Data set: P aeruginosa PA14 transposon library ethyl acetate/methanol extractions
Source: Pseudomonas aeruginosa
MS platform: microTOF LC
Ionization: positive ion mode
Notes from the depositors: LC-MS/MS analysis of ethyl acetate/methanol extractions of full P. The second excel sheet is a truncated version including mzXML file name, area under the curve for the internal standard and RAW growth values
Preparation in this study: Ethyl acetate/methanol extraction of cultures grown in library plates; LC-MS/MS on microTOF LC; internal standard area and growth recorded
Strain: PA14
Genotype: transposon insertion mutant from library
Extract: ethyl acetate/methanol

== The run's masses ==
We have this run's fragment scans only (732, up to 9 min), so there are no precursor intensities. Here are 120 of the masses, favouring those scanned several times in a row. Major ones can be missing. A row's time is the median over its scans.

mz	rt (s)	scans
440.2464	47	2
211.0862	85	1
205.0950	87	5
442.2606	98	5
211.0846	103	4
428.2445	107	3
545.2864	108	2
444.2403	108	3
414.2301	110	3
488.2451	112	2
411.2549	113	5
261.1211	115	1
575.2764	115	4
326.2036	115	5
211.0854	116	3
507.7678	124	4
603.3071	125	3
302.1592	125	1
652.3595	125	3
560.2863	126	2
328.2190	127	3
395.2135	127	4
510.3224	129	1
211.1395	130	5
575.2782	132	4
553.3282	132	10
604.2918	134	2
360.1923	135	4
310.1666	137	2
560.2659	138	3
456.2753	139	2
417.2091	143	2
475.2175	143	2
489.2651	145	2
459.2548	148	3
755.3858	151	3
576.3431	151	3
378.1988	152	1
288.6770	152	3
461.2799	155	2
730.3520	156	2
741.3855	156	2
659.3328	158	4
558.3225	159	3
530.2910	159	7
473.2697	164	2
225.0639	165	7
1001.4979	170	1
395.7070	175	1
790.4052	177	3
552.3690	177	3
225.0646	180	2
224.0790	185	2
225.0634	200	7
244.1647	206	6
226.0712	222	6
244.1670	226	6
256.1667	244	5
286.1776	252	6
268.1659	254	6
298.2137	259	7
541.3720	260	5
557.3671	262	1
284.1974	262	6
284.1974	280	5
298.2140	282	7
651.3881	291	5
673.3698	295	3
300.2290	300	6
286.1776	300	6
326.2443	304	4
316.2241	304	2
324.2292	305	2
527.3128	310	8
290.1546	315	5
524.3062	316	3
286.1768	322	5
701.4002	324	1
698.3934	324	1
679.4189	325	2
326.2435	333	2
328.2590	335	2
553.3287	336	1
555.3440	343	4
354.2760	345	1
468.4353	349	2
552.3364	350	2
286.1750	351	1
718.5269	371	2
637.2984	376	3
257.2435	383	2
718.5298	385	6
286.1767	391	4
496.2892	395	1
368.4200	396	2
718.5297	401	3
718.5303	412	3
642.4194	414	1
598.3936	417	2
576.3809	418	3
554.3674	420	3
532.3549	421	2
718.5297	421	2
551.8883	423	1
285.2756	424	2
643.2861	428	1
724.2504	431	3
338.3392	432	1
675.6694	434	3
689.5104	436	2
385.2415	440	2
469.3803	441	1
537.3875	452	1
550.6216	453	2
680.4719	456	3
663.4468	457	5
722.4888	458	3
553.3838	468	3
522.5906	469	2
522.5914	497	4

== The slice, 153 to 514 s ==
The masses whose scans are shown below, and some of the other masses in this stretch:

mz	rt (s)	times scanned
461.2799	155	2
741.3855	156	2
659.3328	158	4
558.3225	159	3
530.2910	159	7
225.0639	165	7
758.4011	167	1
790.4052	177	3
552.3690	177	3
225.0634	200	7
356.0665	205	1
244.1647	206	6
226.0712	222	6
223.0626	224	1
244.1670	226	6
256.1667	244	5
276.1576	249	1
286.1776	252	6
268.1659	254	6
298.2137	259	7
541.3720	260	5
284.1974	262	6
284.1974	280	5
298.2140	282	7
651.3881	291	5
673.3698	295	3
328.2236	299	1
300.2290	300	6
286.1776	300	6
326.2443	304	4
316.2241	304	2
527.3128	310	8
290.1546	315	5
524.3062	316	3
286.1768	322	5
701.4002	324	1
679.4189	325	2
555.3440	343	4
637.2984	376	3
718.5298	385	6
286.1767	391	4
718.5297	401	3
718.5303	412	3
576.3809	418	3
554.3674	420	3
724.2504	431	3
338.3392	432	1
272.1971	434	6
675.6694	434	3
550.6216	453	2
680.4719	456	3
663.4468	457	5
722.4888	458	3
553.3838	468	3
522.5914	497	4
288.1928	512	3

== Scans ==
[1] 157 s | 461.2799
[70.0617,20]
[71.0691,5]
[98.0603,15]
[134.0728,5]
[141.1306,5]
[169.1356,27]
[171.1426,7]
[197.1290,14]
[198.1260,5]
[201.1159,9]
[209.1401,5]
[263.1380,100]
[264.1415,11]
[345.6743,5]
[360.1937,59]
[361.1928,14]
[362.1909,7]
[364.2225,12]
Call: Best ion formula, uncertain: C22H38N4NaO5+. This ion alone may not settle the call.
Peak assignments:
- 98.0603 = C5H8NO+
- 360.1937 = C19H26N3O4+
- 362.1909 = C18H29NNaO5+ loss of C4H9N3

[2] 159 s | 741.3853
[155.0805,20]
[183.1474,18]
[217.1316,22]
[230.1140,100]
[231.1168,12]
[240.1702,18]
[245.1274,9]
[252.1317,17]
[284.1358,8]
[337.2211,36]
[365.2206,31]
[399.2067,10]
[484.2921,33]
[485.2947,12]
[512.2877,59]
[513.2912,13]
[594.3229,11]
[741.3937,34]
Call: [M+H]+ of C36H52N8O9; a weak lead is CCC(C)C(NC(=O)C1CCCN1C(=O)CNC(=O)C1CCCN1C(=O)C(N)Cc1ccccc1)C(=O)N1CCCC1C(=O)NC(CC(N)=O)C(=O)O or something close to it.
Peak assignments:
- 240.1702 = C12H22N3O2+
- 741.3937 = C36H53N8O9+ (precursor)

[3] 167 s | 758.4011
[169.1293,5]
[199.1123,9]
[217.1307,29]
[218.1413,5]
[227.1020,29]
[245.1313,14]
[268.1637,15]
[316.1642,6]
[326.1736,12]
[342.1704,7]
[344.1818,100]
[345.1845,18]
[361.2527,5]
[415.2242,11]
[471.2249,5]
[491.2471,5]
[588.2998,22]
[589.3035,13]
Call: C37H56N7O10+; most likely C37H55N7O10 as [M+H]+. No structure assigned. Class: Carboxylic acids and derivatives.
Peak assignments:
- 199.1123 = C14H15O+
- 217.1307 = C8H17N4O3+
- 218.1413 = C11H16N5+
Possible structures for C37H55N7O10 [M+H]+ (probability):
- CC(NC(=O)C(N)C(C)C)C(=O)N1CCCC1C(=O)NC(Cc1ccccc1)C(=O)N1CCCC1C(=O)NC(CCC(=O)O)C(=O)NC(C(=O)O)C(C)C (in silico) 22%
- other 78%

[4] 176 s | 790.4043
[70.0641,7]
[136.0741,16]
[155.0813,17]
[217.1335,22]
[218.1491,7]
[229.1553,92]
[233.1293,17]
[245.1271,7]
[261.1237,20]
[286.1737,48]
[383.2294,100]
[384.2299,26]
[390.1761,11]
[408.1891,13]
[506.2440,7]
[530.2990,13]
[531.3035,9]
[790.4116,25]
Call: [M+H]+ of C41H55N7O9; a weak lead is CCC(C)C(NC(=O)C1CCCN1C(=O)CNC(=O)C1CCCN1C(=O)C(Cc1ccccc1)NC(=O)C1CCCN1C(=O)C(N)Cc1ccc(O)cc1)C(=O)O or something close to it.
Peak assignments:
- 70.0641 = C4H8N+
- 155.0813 = C7H11N2O2+
- 217.1335 = C13H17N2O+
- 218.1491 = C9H20N3O3+
- 229.1553 = C11H21N2O3+
- 233.1293 = C13H17N2O2+
- 261.1237 = C14H17N2O3+
- 790.4116 = C41H56N7O9+ (precursor)

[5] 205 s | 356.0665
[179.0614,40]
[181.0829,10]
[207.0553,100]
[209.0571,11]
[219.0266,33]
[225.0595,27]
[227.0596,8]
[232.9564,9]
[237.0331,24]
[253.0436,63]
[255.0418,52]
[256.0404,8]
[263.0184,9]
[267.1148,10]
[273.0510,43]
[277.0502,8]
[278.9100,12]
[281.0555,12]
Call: Best ion formula, uncertain: C17H14N3O4S+.
Peak assignments:
- 179.0614 = C12H7N2+
- 207.0553 = C13H7N2O+
- 237.0331 = C10H9N2O3S+
- 253.0436 = C14H9N2OS+
- 281.0555 = C15H9N2O4+ loss of C2H5NS
Possible structures for C17H13N3O4S [M+H]+ (probability):
- O=C(O)CNC(=O)CSC(=O)c1cccc2nc3ccccc3nc12 (in silico) 20%
- other 80%

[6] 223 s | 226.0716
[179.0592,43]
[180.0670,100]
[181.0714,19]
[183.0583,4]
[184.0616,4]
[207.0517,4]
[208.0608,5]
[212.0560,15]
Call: Likely phenazine-1-carboxylic acid, O=C(O)c1cccc2nc3ccccc3nc12 (C13H8N2O2, [M+H]+). The selected precursor is its M+1 isotope peak.

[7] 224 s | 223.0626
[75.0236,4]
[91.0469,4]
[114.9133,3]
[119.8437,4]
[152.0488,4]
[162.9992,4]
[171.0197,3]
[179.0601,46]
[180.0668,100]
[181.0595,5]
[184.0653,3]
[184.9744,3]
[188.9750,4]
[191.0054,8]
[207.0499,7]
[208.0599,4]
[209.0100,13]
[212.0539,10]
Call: Likely calcium adduct ion: CaC10H15O3+.

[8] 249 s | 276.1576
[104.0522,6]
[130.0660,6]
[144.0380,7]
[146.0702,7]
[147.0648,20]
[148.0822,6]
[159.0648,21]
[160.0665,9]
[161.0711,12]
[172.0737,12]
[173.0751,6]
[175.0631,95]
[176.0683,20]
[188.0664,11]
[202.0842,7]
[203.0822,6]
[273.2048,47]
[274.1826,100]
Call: C16H22NO3+; most likely C16H21NO3 as [M+H]+. No structure assigned. Some main peaks are unassigned, so the spectrum may be mixed.

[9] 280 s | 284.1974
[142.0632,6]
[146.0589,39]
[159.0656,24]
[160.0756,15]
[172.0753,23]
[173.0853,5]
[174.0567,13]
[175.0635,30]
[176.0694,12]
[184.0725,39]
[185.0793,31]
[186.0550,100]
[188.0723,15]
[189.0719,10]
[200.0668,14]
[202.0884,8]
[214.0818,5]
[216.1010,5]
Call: Likely calcium adduct ion: CaC13H30N3O+.

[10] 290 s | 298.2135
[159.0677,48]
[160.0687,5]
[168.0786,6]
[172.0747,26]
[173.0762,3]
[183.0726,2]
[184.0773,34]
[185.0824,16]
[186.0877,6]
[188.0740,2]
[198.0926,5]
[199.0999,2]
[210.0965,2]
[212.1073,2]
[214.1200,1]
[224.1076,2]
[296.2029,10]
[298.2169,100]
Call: C20H28NO+; most likely C20H27NO as [M+H]+. No structure assigned. Class: Quinolines and derivatives.
Peak assignments:
- 172.0747 = C11H10NO+
- 184.0773 = C12H10NO+
- 198.0926 = C13H12NO+
- 298.2169 = C20H28NO+ (precursor)

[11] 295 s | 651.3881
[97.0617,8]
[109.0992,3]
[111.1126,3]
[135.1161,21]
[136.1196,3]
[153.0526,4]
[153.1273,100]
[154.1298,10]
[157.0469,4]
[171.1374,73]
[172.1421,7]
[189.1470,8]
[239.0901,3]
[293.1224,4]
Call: [M+H]+ of C32H58O13; a weak lead is Rha-Rha-C10-C10, CCCCCCCC(CC(=O)O)OC(=O)CC(CCCCCCC)OC1OC(C)C(O)C(O)C1OC1OC(C)C(O)C(O)C1O or something close to it. Class: Fatty Acyls.
Peak assignments:
- 135.1161 = C10H15+
- 153.1273 = C10H17O+
- 171.1374 = C10H19O2+
- 189.1470 = C10H21O3+
- 293.1224 = C12H21O8+

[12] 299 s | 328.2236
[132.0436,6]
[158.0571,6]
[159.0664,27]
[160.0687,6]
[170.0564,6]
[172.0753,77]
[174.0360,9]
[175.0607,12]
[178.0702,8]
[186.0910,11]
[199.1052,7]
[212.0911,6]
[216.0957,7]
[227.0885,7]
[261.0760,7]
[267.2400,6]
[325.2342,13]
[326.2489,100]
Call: C21H30NO2+; most likely C21H29NO2 as [M+H]+. No structure assigned. Class: Quinolines and derivatives.
Peak assignments:
- 132.0436 = C8H6NO+
- 172.0753 = C11H10NO+
- 186.0910 = C12H12NO+
Possible structures for C21H29NO2 [M+H]+ (probability):
- 1-hydroxy-3-methyl-2-[(E)-undec-2-enyl]quinolin-4-one, CCCCCCCCC=CCc1c(C)c(=O)c2ccccc2n1O 12%
- CCCCCCC=CCCCCc1cc(O)c2ccccc2[n+]1[O-] (in silico) 10%
- other 78%

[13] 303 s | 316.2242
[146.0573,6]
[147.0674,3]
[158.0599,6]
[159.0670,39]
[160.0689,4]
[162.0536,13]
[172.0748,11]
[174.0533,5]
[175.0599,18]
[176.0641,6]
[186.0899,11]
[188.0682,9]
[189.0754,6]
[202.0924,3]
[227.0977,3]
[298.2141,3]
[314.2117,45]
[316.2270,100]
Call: C20H30NO2+; most likely C20H29NO2 as [M+H]+. No structure assigned.

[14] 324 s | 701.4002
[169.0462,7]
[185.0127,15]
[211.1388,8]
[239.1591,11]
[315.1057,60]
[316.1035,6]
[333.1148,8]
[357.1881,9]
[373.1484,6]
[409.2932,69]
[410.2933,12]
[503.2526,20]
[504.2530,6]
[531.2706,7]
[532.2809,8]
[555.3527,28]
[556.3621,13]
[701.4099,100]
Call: [M+Na]+ of C34H62O13; a weak lead is CCCCCCCCCC(CC(=O)O)OC(=O)CC(CCCCCCC)OC1OC(C)C(O)C(O)C1OC1OC(C)C(O)C(O)C1O or something close to it. Class: Fatty Acyls.
Peak assignments:
- 169.0462 = C6H10NaO4+
- 239.1591 = C12H24NaO3+
- 503.2526 = C24H39O11+
- 701.4099 = C34H62NaO13+ (precursor)
Possible structures for C34H62O13 [M+Na]+ (probability):
- CCCCCCCCCC(CC(=O)O)OC(=O)CC(CCCCCCC)OC1OC(C)C(O)C(O)C1OC1OC(C)C(O)C(O)C1O 38%
- other 62%

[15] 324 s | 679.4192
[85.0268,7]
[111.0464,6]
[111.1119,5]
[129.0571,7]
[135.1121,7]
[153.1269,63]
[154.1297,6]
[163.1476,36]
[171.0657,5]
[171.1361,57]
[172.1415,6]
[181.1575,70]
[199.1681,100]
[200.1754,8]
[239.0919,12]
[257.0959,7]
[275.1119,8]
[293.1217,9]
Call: Comes out with scan 14, and together they fit one molecule, C34H62O13, as [M+Na]+ there and [M+H]+ here. Without that clue: [M+H]+ of C34H62O13; a weak lead is CCCCCCCCCC(CC(=O)OC(CCCCCCC)CC(=O)O)OC1OC(C)C(O)C(O)C1OC1OC(C)C(O)C(O)C1O or something close to it. Class: Fatty Acyls.
Peak assignments:
- 85.0268 = C4H5O2+
- 153.1269 = C10H17O+
- 163.1476 = C12H19+
- 171.0657 = C8H11O4+
- 171.1361 = C10H19O2+
- 181.1575 = C12H21O+
- 199.1681 = C12H23O2+
- 239.0919 = C12H15O5+
- 257.0959 = C19H13O+
- 275.1119 = C12H19O7+
- 293.1217 = C12H21O8+
Possible structures for C34H62O13 [M+H]+ (probability):
- CCCCCCCCCC(CC(=O)OC(CCCCCCC)CC(=O)O)OC1OC(C)C(O)C(O)C1OC1OC(C)C(O)C(O)C1O 18%
- CCCCCCCCCC(CC(=O)O)OC(=O)CC(CCCCCCC)OC1OC(C)C(O)C(O)C1OC1OC(C)C(O)C(O)C1O 14%
- other 68%

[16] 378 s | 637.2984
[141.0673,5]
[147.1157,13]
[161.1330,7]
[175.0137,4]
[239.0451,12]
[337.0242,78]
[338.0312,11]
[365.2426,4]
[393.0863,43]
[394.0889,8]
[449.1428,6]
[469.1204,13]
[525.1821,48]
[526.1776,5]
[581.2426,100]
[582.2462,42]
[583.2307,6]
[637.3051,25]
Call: Best ion formula, uncertain: C33H51O8P2+.
Peak assignments:
- 141.0673 = C4H14O3P+
- 147.1157 = C11H15+
- 161.1330 = C12H17+
- 393.0863 = C15H23O8P2+
- 469.1204 = C21H27O8P2+
- 525.1821 = C25H35O8P2+
- 581.2426 = C29H43O8P2+ loss of C4H8
- 637.3051 = C33H51O8P2+ (precursor)
Possible structures for C33H50O8P2 [M+H]+ (probability):
- CC(C)(C)c1ccc(OP2(=O)OCC3(CO2)COP(=O)(Oc2ccc(C(C)(C)C)cc2C(C)(C)C)OC3)c(C(C)(C)C)c1 47%
- other 53%

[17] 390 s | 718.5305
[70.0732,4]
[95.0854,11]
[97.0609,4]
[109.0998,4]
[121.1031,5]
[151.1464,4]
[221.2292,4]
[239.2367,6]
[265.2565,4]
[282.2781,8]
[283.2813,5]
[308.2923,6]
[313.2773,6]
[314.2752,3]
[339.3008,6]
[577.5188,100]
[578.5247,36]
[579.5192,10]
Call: C39H77NO8P+; most likely C39H76NO8P as [M+H]+. No structure assigned.
Peak assignments:
- 95.0854 = C7H11+
- 239.2367 = C16H31O+
- 282.2781 = C18H36NO+
- 308.2923 = C20H38NO+
- 339.3008 = C25H39+
- 577.5188 = C37H69O4+

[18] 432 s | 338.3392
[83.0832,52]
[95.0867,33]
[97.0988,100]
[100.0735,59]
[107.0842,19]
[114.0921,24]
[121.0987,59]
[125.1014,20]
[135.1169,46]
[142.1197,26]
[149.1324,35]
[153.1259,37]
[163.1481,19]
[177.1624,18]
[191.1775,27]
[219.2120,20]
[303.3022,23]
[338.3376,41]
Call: Best ion formula, uncertain: C22H44NO+. Some main peaks are unassigned, so the spectrum may be mixed.

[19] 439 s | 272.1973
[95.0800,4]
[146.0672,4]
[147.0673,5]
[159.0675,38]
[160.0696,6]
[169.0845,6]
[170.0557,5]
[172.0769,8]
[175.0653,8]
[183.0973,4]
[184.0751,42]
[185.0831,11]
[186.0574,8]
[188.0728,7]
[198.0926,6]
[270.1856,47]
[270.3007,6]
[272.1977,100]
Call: Likely magnesium adduct ion: MgC13H27N3Na+. A better scan would help confirm this.

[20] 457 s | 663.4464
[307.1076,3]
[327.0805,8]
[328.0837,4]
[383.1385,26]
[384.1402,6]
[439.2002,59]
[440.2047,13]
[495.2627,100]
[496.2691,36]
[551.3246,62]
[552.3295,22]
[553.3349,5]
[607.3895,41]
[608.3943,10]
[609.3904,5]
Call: Likely Tris(2,4-di-tert-butylphenyl)phosphate, CC(C)(C)c1ccc(OP(=O)(Oc2ccc(C(C)(C)C)cc2C(C)(C)C)Oc2ccc(C(C)(C)C)cc2C(C)(C)C)c(C(C)(C)C)c1 (C42H63O4P, [M+H]+). Class: Organic phosphoric acids and derivatives.
Peak assignments:
- 383.1385 = C22H24O4P+
- 439.2002 = C26H32O4P+
- 495.2627 = C30H40O4P+
- 551.3246 = C34H48O4P+
- 607.3895 = C38H56O4P+ loss of C4H8
Possible structures for C42H63O4P [M+H]+ (probability):
- Tris(2,4-di-tert-butylphenyl)phosphate, CC(C)(C)c1ccc(OP(=O)(Oc2ccc(C(C)(C)C)cc2C(C)(C)C)Oc2ccc(C(C)(C)C)cc2C(C)(C)C)c(C(C)(C)C)c1 84%
- other 16%

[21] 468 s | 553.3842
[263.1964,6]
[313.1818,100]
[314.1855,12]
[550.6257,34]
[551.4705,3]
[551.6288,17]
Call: Best ion formula, uncertain: C30H58NaO5S+.
Peak assignments:
- 263.1964 = C15H28NaO2+
Possible structures for C30H58O5S [M+Na]+ (probability):
- Didodecyl 3,3'-sulphinylbispropionate, CCCCCCCCCCCCOC(=O)CC[S+]([O-])CCC(=O)OCCCCCCCCCCCC 37%
- other 63%

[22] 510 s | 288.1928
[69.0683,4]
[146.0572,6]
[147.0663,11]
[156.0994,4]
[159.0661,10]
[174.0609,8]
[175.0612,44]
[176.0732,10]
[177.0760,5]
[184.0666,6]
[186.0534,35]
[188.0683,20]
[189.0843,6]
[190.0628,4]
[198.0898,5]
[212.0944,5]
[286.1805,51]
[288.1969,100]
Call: Best ion formula, uncertain: C18H26NO2+.

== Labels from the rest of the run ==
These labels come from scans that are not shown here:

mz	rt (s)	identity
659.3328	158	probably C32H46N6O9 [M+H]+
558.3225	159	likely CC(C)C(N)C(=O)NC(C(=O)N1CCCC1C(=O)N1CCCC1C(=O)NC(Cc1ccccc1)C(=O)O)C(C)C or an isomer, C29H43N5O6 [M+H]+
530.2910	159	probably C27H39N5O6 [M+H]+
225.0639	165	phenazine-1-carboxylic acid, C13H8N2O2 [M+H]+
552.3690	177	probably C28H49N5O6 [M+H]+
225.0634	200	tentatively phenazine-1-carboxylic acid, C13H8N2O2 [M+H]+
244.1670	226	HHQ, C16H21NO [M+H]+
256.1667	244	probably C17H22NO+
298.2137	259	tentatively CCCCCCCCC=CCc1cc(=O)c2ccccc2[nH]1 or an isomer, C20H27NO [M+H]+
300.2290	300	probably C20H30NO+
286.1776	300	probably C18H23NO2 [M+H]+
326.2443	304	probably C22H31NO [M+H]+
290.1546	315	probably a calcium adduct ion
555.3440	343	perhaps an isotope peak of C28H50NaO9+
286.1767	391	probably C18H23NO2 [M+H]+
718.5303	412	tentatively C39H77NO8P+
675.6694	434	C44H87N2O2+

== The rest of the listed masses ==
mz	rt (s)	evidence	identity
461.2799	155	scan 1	tentatively C22H38N4NaO5+
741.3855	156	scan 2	tentatively CCC(C)C(NC(=O)C1CCCN1C(=O)CNC(=O)C1CCCN1C(=O)C(N)Cc1ccccc1)C(=O)N1CCCC1C(=O)NC(CC(N)=O)C(=O)O or an isomer, C36H52N8O9 [M+H]+
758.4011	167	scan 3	probably C37H55N7O10 [M+H]+
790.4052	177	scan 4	tentatively CCC(C)C(NC(=O)C1CCCN1C(=O)CNC(=O)C1CCCN1C(=O)C(Cc1ccccc1)NC(=O)C1CCCN1C(=O)C(N)Cc1ccc(O)cc1)C(=O)O or an isomer, C41H55N7O9 [M+H]+
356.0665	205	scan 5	tentatively C17H14N3O4S+
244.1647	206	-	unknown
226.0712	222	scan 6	perhaps an isotope peak of C13H9N2O2+
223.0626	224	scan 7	probably a calcium adduct ion
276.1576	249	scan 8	probably C16H21NO3 [M+H]+ (the spectrum may be mixed)
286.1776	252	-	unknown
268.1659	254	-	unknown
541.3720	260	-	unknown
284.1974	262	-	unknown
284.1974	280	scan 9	probably a calcium adduct ion
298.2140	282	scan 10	probably C20H27NO [M+H]+
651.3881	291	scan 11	tentatively Rha-Rha-C10-C10 or an isomer, C32H58O13 [M+H]+
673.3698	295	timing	probably [M+Na]+ of the molecule that gives 651.3881 (tentatively Rha-Rha-C10-C10 or an isomer)
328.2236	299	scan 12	probably C21H29NO2 [M+H]+
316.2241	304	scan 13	probably C20H29NO2 [M+H]+
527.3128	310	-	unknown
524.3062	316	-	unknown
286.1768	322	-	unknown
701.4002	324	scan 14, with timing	tentatively CCCCCCCCCC(CC(=O)O)OC(=O)CC(CCCCCCC)OC1OC(C)C(O)C(O)C1OC1OC(C)C(O)C(O)C1O or an isomer, C34H62O13 [M+Na]+, though it may just be [M+Na]+ of the molecule that gives 679.4189 (C34H62O13)
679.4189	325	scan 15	tentatively CCCCCCCCCC(CC(=O)OC(CCCCCCC)CC(=O)O)OC1OC(C)C(O)C(O)C1OC1OC(C)C(O)C(O)C1O or an isomer, C34H62O13 [M+H]+
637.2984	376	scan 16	tentatively C33H51O8P2+
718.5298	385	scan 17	probably C39H76NO8P [M+H]+
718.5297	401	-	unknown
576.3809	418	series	probably a PEG-type polymer or detergent, one of a series with steps of C2H4O
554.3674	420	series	probably a PEG-type polymer or detergent, one of a series with steps of C2H4O
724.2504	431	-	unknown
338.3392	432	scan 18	tentatively C22H44NO+ (the spectrum may be mixed)
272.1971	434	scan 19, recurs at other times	probably a magnesium adduct ion (perhaps background, or a peak's tail)
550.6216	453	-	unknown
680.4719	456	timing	probably [M+NH4]+ of the molecule that gives 663.4468 (likely Tris(2,4-di-tert-butylphenyl)phosphate), usually a lab contaminant
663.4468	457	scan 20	likely Tris(2,4-di-tert-butylphenyl)phosphate, C42H63O4P [M+H]+, usually a lab contaminant
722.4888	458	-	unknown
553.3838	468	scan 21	tentatively C30H58NaO5S+
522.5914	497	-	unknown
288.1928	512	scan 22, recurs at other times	tentatively C18H26NO2+ (perhaps background, or a peak's tail)

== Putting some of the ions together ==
- At 291 s, 2 masses probably come from one molecule, tentatively Rha-Rha-C10-C10 or an isomer (C32H58O13): 651.3881 [M+H]+ and 673.3698 [M+Na]+.
- At 457 s, 2 masses probably come from one molecule, likely Tris(2,4-di-tert-butylphenyl)phosphate (C42H63O4P), usually a lab contaminant: 663.4468 [M+H]+ and 680.4719 [M+NH4]+.